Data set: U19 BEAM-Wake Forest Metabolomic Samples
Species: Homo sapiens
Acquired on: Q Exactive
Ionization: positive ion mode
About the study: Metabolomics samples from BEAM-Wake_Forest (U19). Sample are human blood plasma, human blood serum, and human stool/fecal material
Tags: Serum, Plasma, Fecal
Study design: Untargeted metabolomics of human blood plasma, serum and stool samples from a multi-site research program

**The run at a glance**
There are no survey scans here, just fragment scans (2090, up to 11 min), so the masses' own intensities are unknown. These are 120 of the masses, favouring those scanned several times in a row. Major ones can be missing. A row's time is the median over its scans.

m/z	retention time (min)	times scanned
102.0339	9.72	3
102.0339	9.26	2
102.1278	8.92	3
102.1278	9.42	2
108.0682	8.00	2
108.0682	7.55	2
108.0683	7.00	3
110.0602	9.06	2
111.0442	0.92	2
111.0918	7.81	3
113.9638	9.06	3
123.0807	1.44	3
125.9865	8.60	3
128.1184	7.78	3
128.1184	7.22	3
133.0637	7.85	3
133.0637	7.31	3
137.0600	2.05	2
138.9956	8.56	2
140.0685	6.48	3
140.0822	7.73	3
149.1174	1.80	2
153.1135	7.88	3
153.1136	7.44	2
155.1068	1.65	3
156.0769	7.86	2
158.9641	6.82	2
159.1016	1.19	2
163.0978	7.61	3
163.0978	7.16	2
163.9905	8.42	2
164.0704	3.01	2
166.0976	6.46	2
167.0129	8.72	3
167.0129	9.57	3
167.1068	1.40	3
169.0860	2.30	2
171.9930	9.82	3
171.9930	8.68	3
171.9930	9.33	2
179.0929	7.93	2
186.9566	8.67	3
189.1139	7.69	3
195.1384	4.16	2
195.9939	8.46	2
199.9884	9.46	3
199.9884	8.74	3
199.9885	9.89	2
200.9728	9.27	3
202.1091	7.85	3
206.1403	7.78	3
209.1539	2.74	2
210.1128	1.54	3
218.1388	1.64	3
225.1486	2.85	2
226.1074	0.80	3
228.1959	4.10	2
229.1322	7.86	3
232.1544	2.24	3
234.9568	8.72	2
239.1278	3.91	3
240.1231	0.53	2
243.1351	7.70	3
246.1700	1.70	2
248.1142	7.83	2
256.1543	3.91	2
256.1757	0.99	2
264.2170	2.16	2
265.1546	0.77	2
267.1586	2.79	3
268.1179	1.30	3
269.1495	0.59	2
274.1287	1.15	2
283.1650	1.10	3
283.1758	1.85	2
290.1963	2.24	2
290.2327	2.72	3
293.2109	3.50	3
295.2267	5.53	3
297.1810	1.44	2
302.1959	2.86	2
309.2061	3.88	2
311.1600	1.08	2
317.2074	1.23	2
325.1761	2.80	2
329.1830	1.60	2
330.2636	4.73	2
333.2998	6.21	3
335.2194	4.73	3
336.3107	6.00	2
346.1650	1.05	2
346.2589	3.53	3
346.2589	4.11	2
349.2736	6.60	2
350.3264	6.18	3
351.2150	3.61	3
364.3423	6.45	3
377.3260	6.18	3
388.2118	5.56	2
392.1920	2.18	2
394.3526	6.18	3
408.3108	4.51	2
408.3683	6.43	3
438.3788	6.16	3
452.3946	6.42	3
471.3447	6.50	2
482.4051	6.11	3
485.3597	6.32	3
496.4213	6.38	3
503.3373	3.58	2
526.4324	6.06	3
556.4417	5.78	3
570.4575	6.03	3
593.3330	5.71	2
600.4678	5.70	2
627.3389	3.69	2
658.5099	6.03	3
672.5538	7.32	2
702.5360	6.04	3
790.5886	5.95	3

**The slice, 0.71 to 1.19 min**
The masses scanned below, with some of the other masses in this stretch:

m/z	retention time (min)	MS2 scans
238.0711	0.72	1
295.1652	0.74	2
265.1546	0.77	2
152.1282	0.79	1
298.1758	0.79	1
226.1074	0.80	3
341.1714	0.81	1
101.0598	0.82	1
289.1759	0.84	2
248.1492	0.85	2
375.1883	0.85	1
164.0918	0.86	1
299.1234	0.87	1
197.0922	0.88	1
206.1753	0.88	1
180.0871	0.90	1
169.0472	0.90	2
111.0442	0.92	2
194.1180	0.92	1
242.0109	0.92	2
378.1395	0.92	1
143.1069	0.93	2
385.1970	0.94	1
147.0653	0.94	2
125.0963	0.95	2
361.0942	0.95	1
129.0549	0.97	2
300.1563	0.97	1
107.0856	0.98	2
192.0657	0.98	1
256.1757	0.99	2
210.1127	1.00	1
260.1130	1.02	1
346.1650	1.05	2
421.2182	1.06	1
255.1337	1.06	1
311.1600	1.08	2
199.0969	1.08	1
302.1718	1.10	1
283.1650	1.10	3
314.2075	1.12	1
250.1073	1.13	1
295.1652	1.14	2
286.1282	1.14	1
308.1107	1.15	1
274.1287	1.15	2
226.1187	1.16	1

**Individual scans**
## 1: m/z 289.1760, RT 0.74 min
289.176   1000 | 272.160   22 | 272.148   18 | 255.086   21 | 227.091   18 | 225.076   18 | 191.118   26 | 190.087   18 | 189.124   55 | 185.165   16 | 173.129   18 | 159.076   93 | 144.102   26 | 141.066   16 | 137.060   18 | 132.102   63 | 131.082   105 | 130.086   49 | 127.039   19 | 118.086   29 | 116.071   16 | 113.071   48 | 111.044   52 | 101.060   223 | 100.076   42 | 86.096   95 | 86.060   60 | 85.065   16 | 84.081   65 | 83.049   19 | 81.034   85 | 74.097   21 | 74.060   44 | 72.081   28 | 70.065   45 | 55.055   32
Peaks explained: 159.076 C6H11N2O3+, 131.082 C5H11N2O2+, 101.060 C5H9O2+, 86.096 C5H12N+. Composition C13H25N2O5+; not identified further.

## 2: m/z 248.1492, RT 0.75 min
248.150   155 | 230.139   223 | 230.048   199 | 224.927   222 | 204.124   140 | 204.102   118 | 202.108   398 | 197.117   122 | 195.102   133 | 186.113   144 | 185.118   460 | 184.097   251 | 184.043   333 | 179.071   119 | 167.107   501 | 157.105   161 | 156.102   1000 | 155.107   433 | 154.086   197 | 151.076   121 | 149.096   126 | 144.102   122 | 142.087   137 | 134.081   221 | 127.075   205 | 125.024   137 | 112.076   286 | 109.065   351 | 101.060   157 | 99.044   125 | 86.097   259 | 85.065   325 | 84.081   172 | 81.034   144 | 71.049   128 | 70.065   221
Assigned product ions: 185.118 C10H17O3+, 167.107 C10H15O2+, 156.102 C8H14NO2+. Composition C11H22NO5+; not identified further.

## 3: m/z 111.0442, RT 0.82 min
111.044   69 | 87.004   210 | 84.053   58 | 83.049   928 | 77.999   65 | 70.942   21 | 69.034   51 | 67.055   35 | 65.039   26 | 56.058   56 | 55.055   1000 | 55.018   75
Fragment formulas: 83.049 C5H7O+, 69.034 C4H5O+, 55.055 C4H7+, 55.018 C3H3O+. Composition C6H7O2+; not identified further. May be an in-source fragment.

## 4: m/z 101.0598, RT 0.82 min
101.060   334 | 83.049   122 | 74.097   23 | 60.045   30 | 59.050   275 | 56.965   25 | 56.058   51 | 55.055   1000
Assigned ions: 83.049 C5H7O+, 59.050 C3H7O+, 55.055 C4H7+. Composition C5H9O2+; not identified further. May be an in-source fragment.

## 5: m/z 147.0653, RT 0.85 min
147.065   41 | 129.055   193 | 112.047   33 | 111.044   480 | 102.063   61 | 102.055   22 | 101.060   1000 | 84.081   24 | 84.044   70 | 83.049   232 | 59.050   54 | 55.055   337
Assigned ions: 111.044 C6H7O2+, 101.060 C5H9O2+. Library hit: adipic acid; C6H10O4; [M+H]+; O=C(O)CCCCC(=O)O.

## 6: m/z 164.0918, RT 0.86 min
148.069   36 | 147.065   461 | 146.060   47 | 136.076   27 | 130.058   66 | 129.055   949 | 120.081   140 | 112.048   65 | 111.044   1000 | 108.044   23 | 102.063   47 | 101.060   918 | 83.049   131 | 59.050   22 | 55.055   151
Elutes with scan 5, and the two masses fit one molecule, C6H10O4, as [M+H]+ there and [M+NH4]+ here. So this ion is probably C6H14NO4+.

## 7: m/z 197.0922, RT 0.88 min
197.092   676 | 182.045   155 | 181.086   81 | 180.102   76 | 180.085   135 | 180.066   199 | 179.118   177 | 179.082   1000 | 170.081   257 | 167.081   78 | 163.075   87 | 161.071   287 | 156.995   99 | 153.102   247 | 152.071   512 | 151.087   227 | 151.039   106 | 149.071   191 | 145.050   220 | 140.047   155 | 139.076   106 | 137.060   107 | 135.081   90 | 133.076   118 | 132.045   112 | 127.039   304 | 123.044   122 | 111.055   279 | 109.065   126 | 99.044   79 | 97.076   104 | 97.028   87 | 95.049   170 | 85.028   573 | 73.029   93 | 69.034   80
Peaks explained: 179.082 C9H11N2O2+, 85.028 C4H5O2+. Formula only (level 4): C9H12N2O3, [M+H]+.

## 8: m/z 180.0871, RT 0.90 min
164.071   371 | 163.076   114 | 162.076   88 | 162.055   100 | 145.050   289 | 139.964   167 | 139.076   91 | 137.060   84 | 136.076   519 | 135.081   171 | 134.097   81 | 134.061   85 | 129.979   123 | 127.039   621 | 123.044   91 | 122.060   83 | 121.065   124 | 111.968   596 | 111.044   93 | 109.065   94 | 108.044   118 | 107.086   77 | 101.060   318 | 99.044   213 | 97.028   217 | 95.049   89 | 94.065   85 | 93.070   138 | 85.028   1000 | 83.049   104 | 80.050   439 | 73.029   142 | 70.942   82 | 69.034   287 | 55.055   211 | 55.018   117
Fragment formulas: 145.050 C6H9O4+, 127.039 C6H7O3+, 101.060 C5H9O2+, 97.028 C5H5O2+, 85.028 C4H5O2+, 69.034 C4H5O+. Composition C6H14NO5+; not identified further.

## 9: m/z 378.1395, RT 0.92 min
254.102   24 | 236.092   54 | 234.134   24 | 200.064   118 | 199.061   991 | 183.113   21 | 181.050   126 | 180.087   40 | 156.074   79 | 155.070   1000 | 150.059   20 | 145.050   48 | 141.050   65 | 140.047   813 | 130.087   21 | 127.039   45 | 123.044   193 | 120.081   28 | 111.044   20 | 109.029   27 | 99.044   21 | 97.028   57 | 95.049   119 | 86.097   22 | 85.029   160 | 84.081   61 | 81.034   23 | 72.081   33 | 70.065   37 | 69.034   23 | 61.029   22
Peaks explained: 199.061 C9H11O5+, 155.070 C8H11O3+, 123.044 C7H7O2+. Composition C15H24NO10+; not identified further. Likely class: Tannins.

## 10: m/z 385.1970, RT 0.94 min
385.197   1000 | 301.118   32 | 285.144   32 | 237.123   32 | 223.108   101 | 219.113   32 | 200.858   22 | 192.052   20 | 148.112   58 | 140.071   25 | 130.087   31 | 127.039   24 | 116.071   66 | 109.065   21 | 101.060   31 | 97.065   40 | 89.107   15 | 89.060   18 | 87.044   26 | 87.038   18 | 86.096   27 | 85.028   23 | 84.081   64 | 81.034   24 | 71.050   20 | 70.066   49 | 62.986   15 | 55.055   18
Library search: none. Tentative formulas, best first: C18H29N2O7+, score 0.59. Under C18H29N2O7+: peaks explained: 223.108 C11H15N2O3+, 116.071 C5H10NO2+, 84.081 C5H10N+.

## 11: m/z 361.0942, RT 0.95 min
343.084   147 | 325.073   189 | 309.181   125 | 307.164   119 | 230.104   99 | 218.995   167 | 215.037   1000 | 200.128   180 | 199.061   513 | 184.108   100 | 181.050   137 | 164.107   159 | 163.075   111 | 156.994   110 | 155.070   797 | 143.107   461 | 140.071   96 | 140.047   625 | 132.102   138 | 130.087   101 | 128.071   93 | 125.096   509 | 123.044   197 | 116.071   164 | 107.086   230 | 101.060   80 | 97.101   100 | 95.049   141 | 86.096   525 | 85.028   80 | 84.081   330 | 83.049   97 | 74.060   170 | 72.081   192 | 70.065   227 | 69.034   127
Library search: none. Tentative formulas, best first: C14H18N4NaO4S+, score 0.19. Precursor loses H2O to 343.084, 2 H2O to 325.073, C6H10O4 to 215.037. Low-mass fragments fit 155.070 C8H11O3+, 143.107 C8H15O2+, 125.096 C8H13O+, 86.096 C5H12N+, 84.081 C5H10N+.

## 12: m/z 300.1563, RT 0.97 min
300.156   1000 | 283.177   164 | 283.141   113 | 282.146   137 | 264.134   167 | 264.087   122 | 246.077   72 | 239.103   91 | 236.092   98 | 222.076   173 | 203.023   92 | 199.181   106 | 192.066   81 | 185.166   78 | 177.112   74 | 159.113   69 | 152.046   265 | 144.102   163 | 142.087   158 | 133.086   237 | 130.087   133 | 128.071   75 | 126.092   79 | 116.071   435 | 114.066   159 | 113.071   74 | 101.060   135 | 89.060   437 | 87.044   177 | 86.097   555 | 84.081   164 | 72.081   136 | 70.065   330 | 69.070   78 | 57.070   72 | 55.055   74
Ion formula probably C13H22N3O5+. A better scan would help confirm this.

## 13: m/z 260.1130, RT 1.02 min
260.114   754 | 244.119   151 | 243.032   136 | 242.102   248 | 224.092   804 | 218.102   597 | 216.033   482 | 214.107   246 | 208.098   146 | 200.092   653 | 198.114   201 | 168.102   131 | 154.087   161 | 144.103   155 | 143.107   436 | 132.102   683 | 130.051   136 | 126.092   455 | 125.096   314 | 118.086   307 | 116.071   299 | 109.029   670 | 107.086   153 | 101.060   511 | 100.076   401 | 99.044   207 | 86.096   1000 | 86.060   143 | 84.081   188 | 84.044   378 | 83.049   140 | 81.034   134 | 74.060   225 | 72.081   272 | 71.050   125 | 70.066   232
Fragment formulas: 224.092 C11H14NO4+, 86.096 C5H12N+. Ion C11H18NO6+, likely [M+H]+ of C11H17NO6; structure open.

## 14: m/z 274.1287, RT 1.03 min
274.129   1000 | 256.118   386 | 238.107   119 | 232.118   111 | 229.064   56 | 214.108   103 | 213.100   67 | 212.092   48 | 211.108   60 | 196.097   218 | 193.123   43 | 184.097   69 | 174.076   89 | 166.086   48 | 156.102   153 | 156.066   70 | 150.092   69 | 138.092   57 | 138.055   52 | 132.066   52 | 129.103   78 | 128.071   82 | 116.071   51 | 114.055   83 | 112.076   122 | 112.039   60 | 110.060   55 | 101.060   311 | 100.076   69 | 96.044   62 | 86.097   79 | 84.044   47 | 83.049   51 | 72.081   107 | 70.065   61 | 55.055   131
Assigned ions: 256.118 C12H18NO5+, 196.097 C10H14NO3+, 156.102 C8H14NO2+, 101.060 C5H9O2+. Composition C12H20NO6+; not identified further.

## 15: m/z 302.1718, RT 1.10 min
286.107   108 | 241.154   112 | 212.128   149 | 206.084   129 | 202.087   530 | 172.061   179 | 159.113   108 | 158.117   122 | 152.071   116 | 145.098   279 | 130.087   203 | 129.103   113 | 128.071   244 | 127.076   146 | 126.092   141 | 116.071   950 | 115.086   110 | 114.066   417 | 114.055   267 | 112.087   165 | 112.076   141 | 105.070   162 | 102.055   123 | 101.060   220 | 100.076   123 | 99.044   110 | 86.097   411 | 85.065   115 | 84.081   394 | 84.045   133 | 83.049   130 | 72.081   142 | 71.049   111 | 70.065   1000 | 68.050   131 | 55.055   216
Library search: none. Tentative formulas, best first: C13H24N3O5+, score 0.09. Low-mass fragments fit 116.071 C5H10NO2+, 114.066 C4H8N3O+, 86.097 C5H12N+, 84.081 C5H10N+, 70.065 C4H8N+.

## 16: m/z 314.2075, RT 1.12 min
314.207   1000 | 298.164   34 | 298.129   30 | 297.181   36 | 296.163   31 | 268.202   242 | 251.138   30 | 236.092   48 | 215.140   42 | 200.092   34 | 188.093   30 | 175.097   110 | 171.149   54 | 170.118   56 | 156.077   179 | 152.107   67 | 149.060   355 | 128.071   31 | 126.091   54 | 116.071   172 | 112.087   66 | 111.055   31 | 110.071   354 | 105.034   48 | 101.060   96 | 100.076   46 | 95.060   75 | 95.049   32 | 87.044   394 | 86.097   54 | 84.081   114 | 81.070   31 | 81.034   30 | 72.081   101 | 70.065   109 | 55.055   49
Peaks explained: 268.202 C14H26N3O2+, 156.077 C6H10N3O2+, 149.060 C9H9O2+, 116.071 C5H10NO2+, 110.071 C5H8N3+, 87.044 C4H7O2+. Ion C15H28N3O4+, likely [M+H]+ of C15H27N3O4; structure open.

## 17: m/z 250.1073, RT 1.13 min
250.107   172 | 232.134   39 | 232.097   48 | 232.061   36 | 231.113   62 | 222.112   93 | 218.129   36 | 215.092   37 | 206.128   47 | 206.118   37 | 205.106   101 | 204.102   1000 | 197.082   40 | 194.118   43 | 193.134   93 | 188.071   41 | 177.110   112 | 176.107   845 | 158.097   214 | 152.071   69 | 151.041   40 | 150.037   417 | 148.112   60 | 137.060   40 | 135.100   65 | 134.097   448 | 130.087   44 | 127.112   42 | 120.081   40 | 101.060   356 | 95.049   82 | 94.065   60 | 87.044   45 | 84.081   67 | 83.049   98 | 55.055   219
Assigned ions: 204.102 C12H14NO2+, 176.107 C11H14NO+, 134.097 C9H12N+, 101.060 C5H9O2+. Composition C13H16NO4+; not identified further.

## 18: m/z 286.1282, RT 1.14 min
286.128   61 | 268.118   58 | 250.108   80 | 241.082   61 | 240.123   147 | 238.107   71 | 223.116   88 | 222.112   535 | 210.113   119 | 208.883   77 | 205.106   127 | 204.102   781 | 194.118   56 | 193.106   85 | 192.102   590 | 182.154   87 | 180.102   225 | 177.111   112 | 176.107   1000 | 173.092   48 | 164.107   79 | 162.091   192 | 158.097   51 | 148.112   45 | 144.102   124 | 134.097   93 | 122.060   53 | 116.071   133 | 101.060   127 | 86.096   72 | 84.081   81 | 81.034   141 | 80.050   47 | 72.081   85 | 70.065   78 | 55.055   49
Assigned ions: 222.112 C12H16NO3+, 204.102 C12H14NO2+, 192.102 C11H14NO2+, 180.102 C10H14NO2+, 176.107 C11H14NO+, 162.091 C10H12NO+. Ion C13H20NO6+, likely [M+H]+ of C13H19NO6; structure open.

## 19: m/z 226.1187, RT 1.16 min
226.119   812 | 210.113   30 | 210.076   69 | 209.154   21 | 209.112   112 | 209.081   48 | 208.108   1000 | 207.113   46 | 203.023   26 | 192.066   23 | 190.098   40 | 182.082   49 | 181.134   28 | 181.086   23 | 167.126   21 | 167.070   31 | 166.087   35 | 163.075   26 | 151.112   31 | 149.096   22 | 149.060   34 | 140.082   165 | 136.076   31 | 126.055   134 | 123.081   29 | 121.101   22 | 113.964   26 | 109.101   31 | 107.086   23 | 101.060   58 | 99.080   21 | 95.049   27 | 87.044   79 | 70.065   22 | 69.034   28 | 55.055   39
Assigned product ions: 208.108 C10H14N3O2+, 182.082 C9H12NO3+, 140.082 C6H10N3O+, 126.055 C6H8NO2+, 101.060 C5H9O2+, 87.044 C4H7O2+. Ion C10H16N3O3+, likely [M+H]+ of C10H15N3O3; structure open.

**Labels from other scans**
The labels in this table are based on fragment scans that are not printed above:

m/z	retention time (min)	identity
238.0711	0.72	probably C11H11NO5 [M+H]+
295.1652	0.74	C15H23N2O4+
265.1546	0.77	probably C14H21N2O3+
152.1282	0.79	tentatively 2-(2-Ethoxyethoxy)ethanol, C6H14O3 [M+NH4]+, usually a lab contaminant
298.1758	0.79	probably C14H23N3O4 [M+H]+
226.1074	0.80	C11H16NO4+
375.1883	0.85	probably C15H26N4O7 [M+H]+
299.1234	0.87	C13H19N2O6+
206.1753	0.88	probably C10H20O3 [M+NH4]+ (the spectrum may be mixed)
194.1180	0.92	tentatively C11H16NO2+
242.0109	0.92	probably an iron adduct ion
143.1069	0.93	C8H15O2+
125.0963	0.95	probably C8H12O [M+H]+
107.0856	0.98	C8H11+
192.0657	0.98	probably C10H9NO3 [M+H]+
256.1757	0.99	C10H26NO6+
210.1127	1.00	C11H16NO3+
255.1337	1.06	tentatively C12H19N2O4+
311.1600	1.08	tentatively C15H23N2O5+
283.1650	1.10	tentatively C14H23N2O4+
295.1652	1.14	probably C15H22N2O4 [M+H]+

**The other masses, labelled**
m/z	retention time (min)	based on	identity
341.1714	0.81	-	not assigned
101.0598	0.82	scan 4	C5H9O2+
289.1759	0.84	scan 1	C13H25N2O5+
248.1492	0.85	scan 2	C11H22NO5+
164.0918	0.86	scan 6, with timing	probably [M+NH4]+ of the molecule that gives 147.0653 (putatively adipic acid)
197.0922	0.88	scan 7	probably C9H12N2O3 [M+H]+
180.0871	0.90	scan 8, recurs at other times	C6H14NO5+ (perhaps background, or a peak's tail)
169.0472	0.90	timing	probably [M+Na]+ of the molecule that gives 147.0653 (putatively adipic acid)
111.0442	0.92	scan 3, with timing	probably [M+H-2H2O]+ of the molecule that gives 147.0653 (putatively adipic acid)
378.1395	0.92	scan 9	C15H24NO10+
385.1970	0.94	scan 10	not assigned
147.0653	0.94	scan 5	putatively adipic acid, C6H10O4 [M+H]+
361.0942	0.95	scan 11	not assigned
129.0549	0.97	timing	probably [M+H-H2O]+ of the molecule that gives 147.0653 (putatively adipic acid)
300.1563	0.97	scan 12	tentatively C13H22N3O5+
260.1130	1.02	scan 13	probably C11H17NO6 [M+H]+
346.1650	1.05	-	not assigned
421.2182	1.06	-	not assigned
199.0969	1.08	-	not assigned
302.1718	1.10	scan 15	not assigned
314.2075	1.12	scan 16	probably C15H27N3O4 [M+H]+
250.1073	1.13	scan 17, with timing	probably [M+H-2H2O]+ of the molecule that gives 286.1282 (C13H19NO6)
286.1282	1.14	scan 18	probably C13H19NO6 [M+H]+
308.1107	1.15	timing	probably [M+Na]+ of the molecule that gives 286.1282 (C13H19NO6)
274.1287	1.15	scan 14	C12H20NO6+
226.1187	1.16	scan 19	probably C10H15N3O3 [M+H]+

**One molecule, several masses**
- At 0.94 min, 5 masses probably come from one molecule, putatively adipic acid (C6H10O4): 147.0653 [M+H]+, 169.0472 [M+Na]+, 164.0918 [M+NH4]+, 129.0549 [M+H-H2O]+ and 111.0442 [M+H-2H2O]+.
- At 1.14 min, 3 masses probably come from one molecule, C13H19NO6: 286.1282 [M+H]+, 308.1107 [M+Na]+ and 250.1073 [M+H-2H2O]+.